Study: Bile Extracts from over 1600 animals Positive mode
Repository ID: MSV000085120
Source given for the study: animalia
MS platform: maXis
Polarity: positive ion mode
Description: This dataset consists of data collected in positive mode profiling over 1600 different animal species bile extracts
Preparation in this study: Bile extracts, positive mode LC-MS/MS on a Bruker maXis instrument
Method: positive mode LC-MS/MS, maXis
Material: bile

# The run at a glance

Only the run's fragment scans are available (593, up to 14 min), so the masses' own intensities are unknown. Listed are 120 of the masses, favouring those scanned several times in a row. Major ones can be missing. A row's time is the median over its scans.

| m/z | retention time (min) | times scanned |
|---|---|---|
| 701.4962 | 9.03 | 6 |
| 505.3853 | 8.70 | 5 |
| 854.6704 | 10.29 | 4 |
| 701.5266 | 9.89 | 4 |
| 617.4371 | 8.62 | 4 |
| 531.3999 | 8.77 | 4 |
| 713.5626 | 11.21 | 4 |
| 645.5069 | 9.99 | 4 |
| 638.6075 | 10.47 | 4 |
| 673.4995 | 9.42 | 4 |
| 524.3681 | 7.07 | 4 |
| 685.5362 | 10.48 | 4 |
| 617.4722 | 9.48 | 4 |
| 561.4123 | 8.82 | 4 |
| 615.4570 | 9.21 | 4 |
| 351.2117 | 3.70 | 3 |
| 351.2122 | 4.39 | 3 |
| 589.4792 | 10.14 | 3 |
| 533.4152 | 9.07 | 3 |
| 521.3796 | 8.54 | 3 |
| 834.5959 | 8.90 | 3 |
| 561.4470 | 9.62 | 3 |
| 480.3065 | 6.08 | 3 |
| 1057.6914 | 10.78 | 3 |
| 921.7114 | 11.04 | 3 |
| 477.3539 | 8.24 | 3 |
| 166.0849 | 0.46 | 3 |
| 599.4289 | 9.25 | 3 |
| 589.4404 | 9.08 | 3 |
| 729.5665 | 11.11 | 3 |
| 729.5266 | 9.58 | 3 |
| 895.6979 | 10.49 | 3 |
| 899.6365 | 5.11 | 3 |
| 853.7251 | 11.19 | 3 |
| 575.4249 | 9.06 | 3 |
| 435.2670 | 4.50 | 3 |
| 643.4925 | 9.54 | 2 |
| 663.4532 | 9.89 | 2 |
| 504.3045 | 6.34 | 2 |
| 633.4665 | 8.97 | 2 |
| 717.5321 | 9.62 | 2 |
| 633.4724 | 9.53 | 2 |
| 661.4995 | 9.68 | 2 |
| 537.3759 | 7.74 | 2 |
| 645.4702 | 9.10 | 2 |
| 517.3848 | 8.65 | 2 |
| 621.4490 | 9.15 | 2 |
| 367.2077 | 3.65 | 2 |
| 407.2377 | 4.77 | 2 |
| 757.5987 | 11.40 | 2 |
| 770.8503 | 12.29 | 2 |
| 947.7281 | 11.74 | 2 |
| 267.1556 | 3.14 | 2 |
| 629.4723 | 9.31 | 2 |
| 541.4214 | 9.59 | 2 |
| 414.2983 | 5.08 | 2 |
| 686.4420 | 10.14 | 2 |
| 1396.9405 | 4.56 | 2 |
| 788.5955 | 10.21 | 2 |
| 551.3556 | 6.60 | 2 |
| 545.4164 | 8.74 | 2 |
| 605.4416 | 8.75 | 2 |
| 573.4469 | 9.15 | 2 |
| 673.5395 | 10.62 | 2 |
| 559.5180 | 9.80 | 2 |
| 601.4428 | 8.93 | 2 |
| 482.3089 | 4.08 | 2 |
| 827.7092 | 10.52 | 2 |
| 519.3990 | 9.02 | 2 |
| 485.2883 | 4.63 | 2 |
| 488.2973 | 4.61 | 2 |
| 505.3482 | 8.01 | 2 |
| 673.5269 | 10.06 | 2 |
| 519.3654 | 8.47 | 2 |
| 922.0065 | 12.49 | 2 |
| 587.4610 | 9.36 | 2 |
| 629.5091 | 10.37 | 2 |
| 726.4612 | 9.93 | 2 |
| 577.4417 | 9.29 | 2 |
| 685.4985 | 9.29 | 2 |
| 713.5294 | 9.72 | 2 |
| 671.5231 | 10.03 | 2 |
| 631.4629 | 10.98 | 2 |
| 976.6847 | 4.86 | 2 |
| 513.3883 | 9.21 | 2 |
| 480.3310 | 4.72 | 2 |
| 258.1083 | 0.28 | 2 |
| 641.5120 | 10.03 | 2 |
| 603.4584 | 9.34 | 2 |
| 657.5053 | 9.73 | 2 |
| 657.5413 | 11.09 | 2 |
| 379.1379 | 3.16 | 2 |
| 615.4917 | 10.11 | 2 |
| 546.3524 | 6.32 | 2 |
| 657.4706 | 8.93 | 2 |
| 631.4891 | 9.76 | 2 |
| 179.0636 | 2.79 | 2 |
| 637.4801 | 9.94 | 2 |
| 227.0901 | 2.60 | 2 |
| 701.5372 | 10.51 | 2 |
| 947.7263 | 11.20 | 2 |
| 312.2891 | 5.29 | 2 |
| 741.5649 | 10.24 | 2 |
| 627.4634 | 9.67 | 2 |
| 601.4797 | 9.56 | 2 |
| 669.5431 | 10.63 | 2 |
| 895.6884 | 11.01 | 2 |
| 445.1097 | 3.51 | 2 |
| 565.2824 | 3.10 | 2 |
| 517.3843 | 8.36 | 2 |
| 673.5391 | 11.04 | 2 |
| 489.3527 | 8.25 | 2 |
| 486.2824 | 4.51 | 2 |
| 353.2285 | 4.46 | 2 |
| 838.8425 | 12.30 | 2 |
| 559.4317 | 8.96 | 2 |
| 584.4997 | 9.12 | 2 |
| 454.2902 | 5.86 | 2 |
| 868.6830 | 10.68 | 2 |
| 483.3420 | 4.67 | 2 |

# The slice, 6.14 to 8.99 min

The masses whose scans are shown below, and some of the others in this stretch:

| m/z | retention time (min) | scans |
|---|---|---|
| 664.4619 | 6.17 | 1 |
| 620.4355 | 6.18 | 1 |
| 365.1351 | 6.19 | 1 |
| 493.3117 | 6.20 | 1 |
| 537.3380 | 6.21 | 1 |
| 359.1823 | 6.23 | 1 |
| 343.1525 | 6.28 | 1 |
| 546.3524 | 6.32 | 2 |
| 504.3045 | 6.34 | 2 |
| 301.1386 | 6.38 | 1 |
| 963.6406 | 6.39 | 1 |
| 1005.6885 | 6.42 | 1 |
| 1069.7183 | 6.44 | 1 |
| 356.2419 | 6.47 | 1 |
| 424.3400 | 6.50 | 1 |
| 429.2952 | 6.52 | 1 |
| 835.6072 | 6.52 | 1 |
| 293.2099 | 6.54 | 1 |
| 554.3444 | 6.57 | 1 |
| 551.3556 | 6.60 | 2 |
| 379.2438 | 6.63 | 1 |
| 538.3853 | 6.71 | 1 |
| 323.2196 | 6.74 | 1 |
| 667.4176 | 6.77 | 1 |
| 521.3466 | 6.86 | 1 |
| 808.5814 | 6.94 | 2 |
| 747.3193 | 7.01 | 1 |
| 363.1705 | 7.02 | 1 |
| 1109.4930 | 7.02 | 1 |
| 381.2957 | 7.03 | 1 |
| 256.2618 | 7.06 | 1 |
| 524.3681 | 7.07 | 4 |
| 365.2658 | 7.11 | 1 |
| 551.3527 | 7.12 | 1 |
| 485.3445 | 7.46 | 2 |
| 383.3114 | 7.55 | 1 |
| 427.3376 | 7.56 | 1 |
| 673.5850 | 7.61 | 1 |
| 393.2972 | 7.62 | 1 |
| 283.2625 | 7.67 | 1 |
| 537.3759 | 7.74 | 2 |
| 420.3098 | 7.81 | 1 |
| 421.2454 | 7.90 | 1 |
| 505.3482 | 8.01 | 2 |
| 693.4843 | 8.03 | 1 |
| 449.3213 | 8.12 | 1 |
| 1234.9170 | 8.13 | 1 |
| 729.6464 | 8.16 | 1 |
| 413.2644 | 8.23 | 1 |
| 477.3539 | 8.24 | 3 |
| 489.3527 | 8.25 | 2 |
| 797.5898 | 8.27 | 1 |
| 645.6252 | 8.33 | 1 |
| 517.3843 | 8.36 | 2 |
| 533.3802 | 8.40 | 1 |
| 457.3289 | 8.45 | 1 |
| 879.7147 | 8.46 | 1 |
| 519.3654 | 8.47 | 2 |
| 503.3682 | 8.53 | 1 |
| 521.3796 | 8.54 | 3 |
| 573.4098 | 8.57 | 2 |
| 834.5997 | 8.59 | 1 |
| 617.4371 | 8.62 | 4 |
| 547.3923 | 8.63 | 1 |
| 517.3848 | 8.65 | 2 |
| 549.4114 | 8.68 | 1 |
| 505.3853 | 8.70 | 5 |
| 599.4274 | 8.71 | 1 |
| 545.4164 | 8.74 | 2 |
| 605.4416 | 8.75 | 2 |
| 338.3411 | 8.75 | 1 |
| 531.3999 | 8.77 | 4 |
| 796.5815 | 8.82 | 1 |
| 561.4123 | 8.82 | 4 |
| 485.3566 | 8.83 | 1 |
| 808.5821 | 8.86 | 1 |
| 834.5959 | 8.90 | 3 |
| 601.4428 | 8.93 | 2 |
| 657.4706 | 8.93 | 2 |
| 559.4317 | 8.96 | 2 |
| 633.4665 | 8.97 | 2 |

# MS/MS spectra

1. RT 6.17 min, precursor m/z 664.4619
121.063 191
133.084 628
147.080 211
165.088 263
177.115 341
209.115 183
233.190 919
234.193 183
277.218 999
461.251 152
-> Best ion formula, uncertain: C34H66NO11+.

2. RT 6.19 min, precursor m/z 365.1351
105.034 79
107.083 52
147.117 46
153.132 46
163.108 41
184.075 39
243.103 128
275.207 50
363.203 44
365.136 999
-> Fragments with one fitting formula: 147.117 C11H15+.

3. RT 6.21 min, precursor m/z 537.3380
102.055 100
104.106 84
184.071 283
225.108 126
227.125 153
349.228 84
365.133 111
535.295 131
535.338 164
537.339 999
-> Fragments with one fitting formula: 104.106 C5H14NO+, 102.055 C4H8NO2+. Commonly read as 104.106 (choline), though other structures fit.

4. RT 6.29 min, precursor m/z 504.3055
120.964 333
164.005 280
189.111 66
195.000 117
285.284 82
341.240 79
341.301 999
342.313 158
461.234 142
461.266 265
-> Likely the lipid LPE 18:0 (C23H48NO7P, [M+Na]+).

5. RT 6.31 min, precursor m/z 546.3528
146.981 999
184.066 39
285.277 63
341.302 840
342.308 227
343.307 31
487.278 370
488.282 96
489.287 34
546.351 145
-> Losses from the precursor: C3H9N to 487.278. Likely the lipid LPC 18:0 (C26H54NO7P, [M+Na]+).

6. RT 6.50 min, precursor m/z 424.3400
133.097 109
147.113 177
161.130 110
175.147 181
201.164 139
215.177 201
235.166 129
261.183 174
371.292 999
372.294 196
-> No annotation.

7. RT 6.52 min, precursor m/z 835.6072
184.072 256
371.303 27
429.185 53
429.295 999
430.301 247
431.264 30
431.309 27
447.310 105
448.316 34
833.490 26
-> Best ion formula, uncertain: C50H84NaO8+.

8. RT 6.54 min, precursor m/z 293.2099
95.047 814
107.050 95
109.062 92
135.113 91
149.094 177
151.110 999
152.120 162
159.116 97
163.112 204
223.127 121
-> Best ion formula, uncertain: C18H29O3+. Some main peaks are unassigned, so the spectrum may be mixed.

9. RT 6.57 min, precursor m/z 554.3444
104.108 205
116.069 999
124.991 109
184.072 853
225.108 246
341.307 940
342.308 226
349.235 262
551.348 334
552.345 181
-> Tentatively the lipid PC 18:0;O (C26H52NO9P, [M+H]+).

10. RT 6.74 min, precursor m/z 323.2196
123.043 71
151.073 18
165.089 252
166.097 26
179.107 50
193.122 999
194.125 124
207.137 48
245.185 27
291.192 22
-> Ion C19H31O4+, likely [M+H]+ of C19H30O4; structure open. A better scan would help confirm this.

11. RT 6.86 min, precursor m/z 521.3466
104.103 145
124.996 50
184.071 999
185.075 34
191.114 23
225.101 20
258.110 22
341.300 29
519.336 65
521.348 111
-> Best ion formula, uncertain: C26H51NO7P+. The selected precursor is its M+1 isotope peak.

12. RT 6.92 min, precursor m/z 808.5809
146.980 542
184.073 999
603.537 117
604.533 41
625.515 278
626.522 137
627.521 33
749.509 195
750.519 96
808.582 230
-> Losses from the precursor: C3H9N to 749.509. Likely the lipid PC 38:5 (C46H82NO8P, [M+H]+). A better scan would help confirm this.

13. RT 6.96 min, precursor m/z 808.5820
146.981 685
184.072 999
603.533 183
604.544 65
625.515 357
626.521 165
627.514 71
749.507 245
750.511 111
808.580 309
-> Losses from the precursor: C3H9N to 749.507. Likely the lipid PC 38:5 (C46H82NO8P, [M+H]+). A better scan would help confirm this.

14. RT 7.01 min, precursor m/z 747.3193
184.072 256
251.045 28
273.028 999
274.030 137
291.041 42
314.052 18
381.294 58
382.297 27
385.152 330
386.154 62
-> Ion formula C40H54NaO8P2+; adduct and structure open. A better scan would help confirm this.

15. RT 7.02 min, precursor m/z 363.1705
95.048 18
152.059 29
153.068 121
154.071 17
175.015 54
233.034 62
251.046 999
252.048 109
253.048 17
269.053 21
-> Likely 2-Ethylhexyl diphenyl phosphate, CCCCC(CC)COP(=O)(Oc1ccccc1)Oc1ccccc1 (C20H27O4P, [M+H]+). Class: Organic phosphoric acids and derivatives.
Chance of each structure for C20H27O4P [M+H]+:
2-Ethylhexyl diphenyl phosphate, CCCCC(CC)COP(=O)(Oc1ccccc1)Oc1ccccc1, p=87%
octyl diphenyl phosphate, CCCCCCCCOP(=O)(Oc1ccccc1)Oc1ccccc1, p=4%
other, p=9%

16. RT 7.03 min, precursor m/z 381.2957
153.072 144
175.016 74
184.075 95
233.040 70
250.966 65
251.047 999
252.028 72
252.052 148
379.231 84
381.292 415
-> Best ion formula, uncertain: C23H41O4+. A better scan would help confirm this. Some main peaks are unassigned, so the spectrum may be mixed.

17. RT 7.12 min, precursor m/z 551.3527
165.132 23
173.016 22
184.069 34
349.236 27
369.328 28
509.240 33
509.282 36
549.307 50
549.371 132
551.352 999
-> Best ion formula, uncertain: C29H52NaO8+. This ion alone may not settle the call.

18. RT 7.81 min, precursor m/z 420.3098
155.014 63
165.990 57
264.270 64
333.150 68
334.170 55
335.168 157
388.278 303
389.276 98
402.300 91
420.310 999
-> Losses from the precursor: H2O to 402.300.

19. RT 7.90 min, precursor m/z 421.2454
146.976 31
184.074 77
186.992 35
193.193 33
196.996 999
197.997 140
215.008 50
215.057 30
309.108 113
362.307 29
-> Ion C22H39NaO4P+, likely [M+Na]+ of C22H39O4P; structure open. A better scan would help confirm this.
Chance of each structure for C22H39O4P [M+Na]+:
bis(2-ethylhexyl) phenyl phosphate, CCCCC(CC)COP(=O)(OCC(CC)CCCC)Oc1ccccc1, p=13%
bis(6-methylheptyl) phenyl phosphate, CC(C)CCCCCOP(=O)(OCCCCCC(C)C)Oc1ccccc1, p=11%
dioctyl phenyl phosphate, CCCCCCCCOP(=O)(OCCCCCCCC)Oc1ccccc1, p=3%
other, p=73%

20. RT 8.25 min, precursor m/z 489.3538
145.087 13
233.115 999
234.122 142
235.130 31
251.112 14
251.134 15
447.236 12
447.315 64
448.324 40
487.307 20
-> Best ion formula, uncertain: C28H50NaO5+.

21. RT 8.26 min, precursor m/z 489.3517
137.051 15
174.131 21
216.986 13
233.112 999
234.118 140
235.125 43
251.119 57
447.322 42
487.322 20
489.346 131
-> Best ion formula, uncertain: C28H50NaO5+. A better scan would help confirm this. Some main peaks are unassigned, so the spectrum may be mixed.

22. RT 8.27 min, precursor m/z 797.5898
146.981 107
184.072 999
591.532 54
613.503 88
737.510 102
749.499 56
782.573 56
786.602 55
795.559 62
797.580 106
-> Best ion formula, uncertain: C45H83NO8P+.

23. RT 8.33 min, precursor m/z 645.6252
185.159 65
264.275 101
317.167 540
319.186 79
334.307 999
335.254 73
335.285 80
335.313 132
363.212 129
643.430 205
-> Best ion formula, uncertain: C40H82N2NaO2+. This ion alone may not settle the call.

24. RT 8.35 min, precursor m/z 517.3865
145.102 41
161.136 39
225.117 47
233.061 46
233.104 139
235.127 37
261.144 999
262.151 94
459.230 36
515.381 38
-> Best ion formula, uncertain: C29H55O7+. The selected precursor is its M+2 isotope peak.

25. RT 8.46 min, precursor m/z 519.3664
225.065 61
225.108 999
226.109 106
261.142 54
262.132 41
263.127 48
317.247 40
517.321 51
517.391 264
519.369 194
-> Best ion formula, uncertain: C29H52NaO6+. A better scan would help confirm this.

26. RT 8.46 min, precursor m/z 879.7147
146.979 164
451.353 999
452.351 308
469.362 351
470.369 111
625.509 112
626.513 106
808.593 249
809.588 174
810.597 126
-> Best ion formula, uncertain: C58H96NaO4+. A better scan would help confirm this.

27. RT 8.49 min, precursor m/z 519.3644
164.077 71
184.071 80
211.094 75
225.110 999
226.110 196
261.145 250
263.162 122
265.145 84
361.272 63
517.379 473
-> Ion C29H52NaO6+, likely [M+Na]+ of C29H52O6; structure open. A better scan would help confirm this.

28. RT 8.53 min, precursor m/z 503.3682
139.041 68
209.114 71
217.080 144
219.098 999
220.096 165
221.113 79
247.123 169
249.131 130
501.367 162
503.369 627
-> Ranked ion formulas (unconfirmed): C26H51N2O7+ 0.23.

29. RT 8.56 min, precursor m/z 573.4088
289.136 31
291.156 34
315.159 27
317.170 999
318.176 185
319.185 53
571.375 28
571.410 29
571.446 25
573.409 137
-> Ion C33H58NaO6+, likely [M+Na]+ of C33H58O6; structure open.

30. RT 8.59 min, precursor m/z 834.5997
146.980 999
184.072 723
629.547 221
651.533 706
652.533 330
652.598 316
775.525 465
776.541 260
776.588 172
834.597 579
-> Losses from the precursor: C3H9N to 775.525. Ion formula C48H85NO8P+; adduct and structure open. Class: Glycerophospholipids. A better scan would help confirm this.

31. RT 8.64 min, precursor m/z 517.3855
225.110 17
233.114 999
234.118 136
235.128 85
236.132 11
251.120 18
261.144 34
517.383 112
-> Ion C30H54NaO5+, likely [M+Na]+ of C30H54O5; structure open.

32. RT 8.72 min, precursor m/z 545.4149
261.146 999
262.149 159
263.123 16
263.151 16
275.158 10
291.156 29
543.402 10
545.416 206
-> Ion C32H58NaO5+, likely [M+Na]+ of C32H58O5; structure open.
Chance of each structure for C32H58O5 [M+Na]+:
CCCCCCCCCCCCCCCCCC(=O)OC1CCC(C)C23OC(C)C(CC(O)C12C)C3O (in silico), p=4%
CCCCCCCCCCCCCCCCCC(=O)OC1CCC(O)C2CC(=O)OC(C)CCCCC12 (in silico), p=3%
CCCCCCCCCCCCCCCCCOC1OC2OC3(C)CCC4C(C)CCC(C1C)C24OO3 (in silico), p=3%
other, p=90%

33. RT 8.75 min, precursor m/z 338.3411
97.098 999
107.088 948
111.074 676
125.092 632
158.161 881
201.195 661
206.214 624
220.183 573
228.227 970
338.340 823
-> Ion formula C22H44NO+; adduct and structure open. A better scan would help confirm this. Some main peaks are unassigned, so the spectrum may be mixed.

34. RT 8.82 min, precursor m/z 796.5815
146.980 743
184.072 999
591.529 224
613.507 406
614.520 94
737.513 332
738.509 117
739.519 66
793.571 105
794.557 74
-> Losses from the precursor: C3H9N to 737.513. Best ion formula, uncertain: C45H83NO8P+.

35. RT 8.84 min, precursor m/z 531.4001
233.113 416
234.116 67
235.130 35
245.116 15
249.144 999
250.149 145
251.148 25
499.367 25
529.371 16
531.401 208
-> Best ion formula, uncertain: C33H55O5+. A better scan would help confirm this. Some main peaks are unassigned, so the spectrum may be mixed.

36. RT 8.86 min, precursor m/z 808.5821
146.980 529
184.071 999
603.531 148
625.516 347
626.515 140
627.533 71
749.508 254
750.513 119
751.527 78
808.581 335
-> Losses from the precursor: C3H9N to 749.508. Likely the lipid PC 38:5 (C46H82NO8P, [M+H]+). A better scan would help confirm this.

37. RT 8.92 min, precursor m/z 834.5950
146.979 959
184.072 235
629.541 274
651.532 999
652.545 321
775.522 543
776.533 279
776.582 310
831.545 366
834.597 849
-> Losses from the precursor: C3H9N to 775.522. Ion C48H85NO8P+, likely [M+H]+ of C48H84NO8P; structure open. Class: Glycerophospholipids.

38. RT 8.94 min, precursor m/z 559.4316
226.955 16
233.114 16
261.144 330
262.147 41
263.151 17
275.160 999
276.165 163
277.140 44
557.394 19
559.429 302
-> Best ion formula, uncertain: C33H60NaO5+.

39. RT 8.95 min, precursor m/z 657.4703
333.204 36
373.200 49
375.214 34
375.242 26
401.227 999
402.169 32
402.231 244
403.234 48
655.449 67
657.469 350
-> Ion C38H66NaO7+, likely [M+Na]+ of C38H66O7; structure open. A better scan would help confirm this.

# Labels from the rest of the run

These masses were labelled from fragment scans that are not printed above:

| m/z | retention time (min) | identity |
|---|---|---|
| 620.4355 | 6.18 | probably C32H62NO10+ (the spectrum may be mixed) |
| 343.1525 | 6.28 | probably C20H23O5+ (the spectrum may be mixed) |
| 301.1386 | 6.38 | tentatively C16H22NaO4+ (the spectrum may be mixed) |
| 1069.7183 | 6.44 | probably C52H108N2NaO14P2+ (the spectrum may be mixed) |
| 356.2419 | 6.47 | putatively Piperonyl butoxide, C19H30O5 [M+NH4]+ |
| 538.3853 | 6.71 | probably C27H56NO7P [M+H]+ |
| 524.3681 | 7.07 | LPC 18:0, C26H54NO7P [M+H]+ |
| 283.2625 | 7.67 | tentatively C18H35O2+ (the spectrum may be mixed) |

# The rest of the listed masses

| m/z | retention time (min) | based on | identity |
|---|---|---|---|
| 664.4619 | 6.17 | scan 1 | tentatively C34H66NO11+ |
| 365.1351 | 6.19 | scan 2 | unassigned |
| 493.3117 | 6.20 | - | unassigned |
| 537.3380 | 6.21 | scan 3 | unassigned |
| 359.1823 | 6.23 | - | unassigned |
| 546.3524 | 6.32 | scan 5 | likely LPC 18:0, C26H54NO7P [M+Na]+ |
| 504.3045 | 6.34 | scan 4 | likely LPE 18:0, C23H48NO7P [M+Na]+ |
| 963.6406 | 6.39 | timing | probably [2M+H]+ of the molecule that gives 504.3045 (likely LPE 18:0) |
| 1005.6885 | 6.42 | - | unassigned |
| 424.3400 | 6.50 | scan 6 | unassigned |
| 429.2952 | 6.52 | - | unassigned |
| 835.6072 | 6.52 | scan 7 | tentatively C50H84NaO8+ |
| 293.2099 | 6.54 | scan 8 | tentatively C18H29O3+ (the spectrum may be mixed) |
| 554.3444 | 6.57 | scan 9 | tentatively PC 18:0;O, C26H52NO9P [M+H]+ |
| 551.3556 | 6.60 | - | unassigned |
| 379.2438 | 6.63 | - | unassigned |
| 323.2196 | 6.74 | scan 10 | probably C19H30O4 [M+H]+ |
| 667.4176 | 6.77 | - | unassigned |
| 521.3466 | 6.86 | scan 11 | perhaps an isotope peak of C26H51NO7P+ |
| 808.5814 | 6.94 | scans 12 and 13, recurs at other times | likely PC 38:5, C46H82NO8P [M+H]+ (perhaps background, or a peak's tail) |
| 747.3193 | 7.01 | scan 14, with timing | probably [2M+Na]+ of the molecule that gives 363.1705 (likely 2-Ethylhexyl diphenyl phosphate), usually a lab contaminant |
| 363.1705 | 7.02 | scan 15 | likely 2-Ethylhexyl diphenyl phosphate, C20H27O4P [M+H]+, usually a lab contaminant |
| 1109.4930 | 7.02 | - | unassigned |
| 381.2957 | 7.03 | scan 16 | tentatively C23H41O4+ (the spectrum may be mixed) |
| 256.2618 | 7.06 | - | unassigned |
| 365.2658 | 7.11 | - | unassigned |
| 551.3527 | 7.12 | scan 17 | tentatively C29H52NaO8+ |
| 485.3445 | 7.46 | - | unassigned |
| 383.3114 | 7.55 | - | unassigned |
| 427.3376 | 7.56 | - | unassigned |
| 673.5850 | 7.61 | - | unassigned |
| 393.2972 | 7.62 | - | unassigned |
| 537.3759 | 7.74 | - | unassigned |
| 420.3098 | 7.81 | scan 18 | unassigned |
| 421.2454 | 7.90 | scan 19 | probably C22H39O4P [M+Na]+ |
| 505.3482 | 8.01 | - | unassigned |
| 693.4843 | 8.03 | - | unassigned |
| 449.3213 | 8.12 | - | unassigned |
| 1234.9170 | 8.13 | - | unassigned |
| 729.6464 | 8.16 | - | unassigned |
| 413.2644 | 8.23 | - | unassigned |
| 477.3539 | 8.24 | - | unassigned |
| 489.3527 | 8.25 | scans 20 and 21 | tentatively C28H50NaO5+ |
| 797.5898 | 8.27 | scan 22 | perhaps an isotope peak of C45H83NO8P+ |
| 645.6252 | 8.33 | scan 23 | tentatively C40H82N2NaO2+ |
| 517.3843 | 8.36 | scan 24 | perhaps an isotope peak of C29H55O7+ |
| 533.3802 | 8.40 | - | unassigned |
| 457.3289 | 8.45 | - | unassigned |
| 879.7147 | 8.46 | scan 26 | tentatively C58H96NaO4+ |
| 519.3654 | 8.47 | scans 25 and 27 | probably C29H52O6 [M+Na]+ |
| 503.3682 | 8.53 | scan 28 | unassigned |
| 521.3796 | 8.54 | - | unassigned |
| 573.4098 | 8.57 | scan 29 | probably C33H58O6 [M+Na]+ |
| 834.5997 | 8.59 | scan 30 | probably C48H85NO8P+ |
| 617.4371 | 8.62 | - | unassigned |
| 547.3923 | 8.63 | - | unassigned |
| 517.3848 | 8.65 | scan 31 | probably C30H54O5 [M+Na]+ |
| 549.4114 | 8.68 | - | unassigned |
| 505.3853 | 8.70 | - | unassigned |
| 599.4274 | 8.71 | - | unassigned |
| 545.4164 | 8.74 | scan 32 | probably C32H58O5 [M+Na]+ |
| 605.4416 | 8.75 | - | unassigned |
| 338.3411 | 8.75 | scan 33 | probably C22H44NO+ (the spectrum may be mixed) |
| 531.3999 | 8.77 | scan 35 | tentatively C33H55O5+ (the spectrum may be mixed) |
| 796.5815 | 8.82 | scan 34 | tentatively C45H83NO8P+ |
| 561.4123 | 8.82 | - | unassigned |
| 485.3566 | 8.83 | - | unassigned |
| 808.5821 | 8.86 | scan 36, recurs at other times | likely PC 38:5, C46H82NO8P [M+H]+ (perhaps background, or a peak's tail) |
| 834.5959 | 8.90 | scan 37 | probably C48H84NO8P [M+H]+ |
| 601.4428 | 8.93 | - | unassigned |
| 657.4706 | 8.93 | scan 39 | probably C38H66O7 [M+Na]+ |
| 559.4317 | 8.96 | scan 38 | tentatively C33H60NaO5+ |
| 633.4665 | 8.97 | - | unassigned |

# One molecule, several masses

- At 6.34 min, 2 masses probably come from one molecule, likely LPE 18:0 (C23H48NO7P): 504.3045 [M+Na]+ and 963.6406 [2M+H]+.
- At 7.02 min, 2 masses probably come from one molecule, likely 2-Ethylhexyl diphenyl phosphate (C20H27O4P), usually a lab contaminant: 363.1705 [M+H]+ and 747.3193 [2M+Na]+.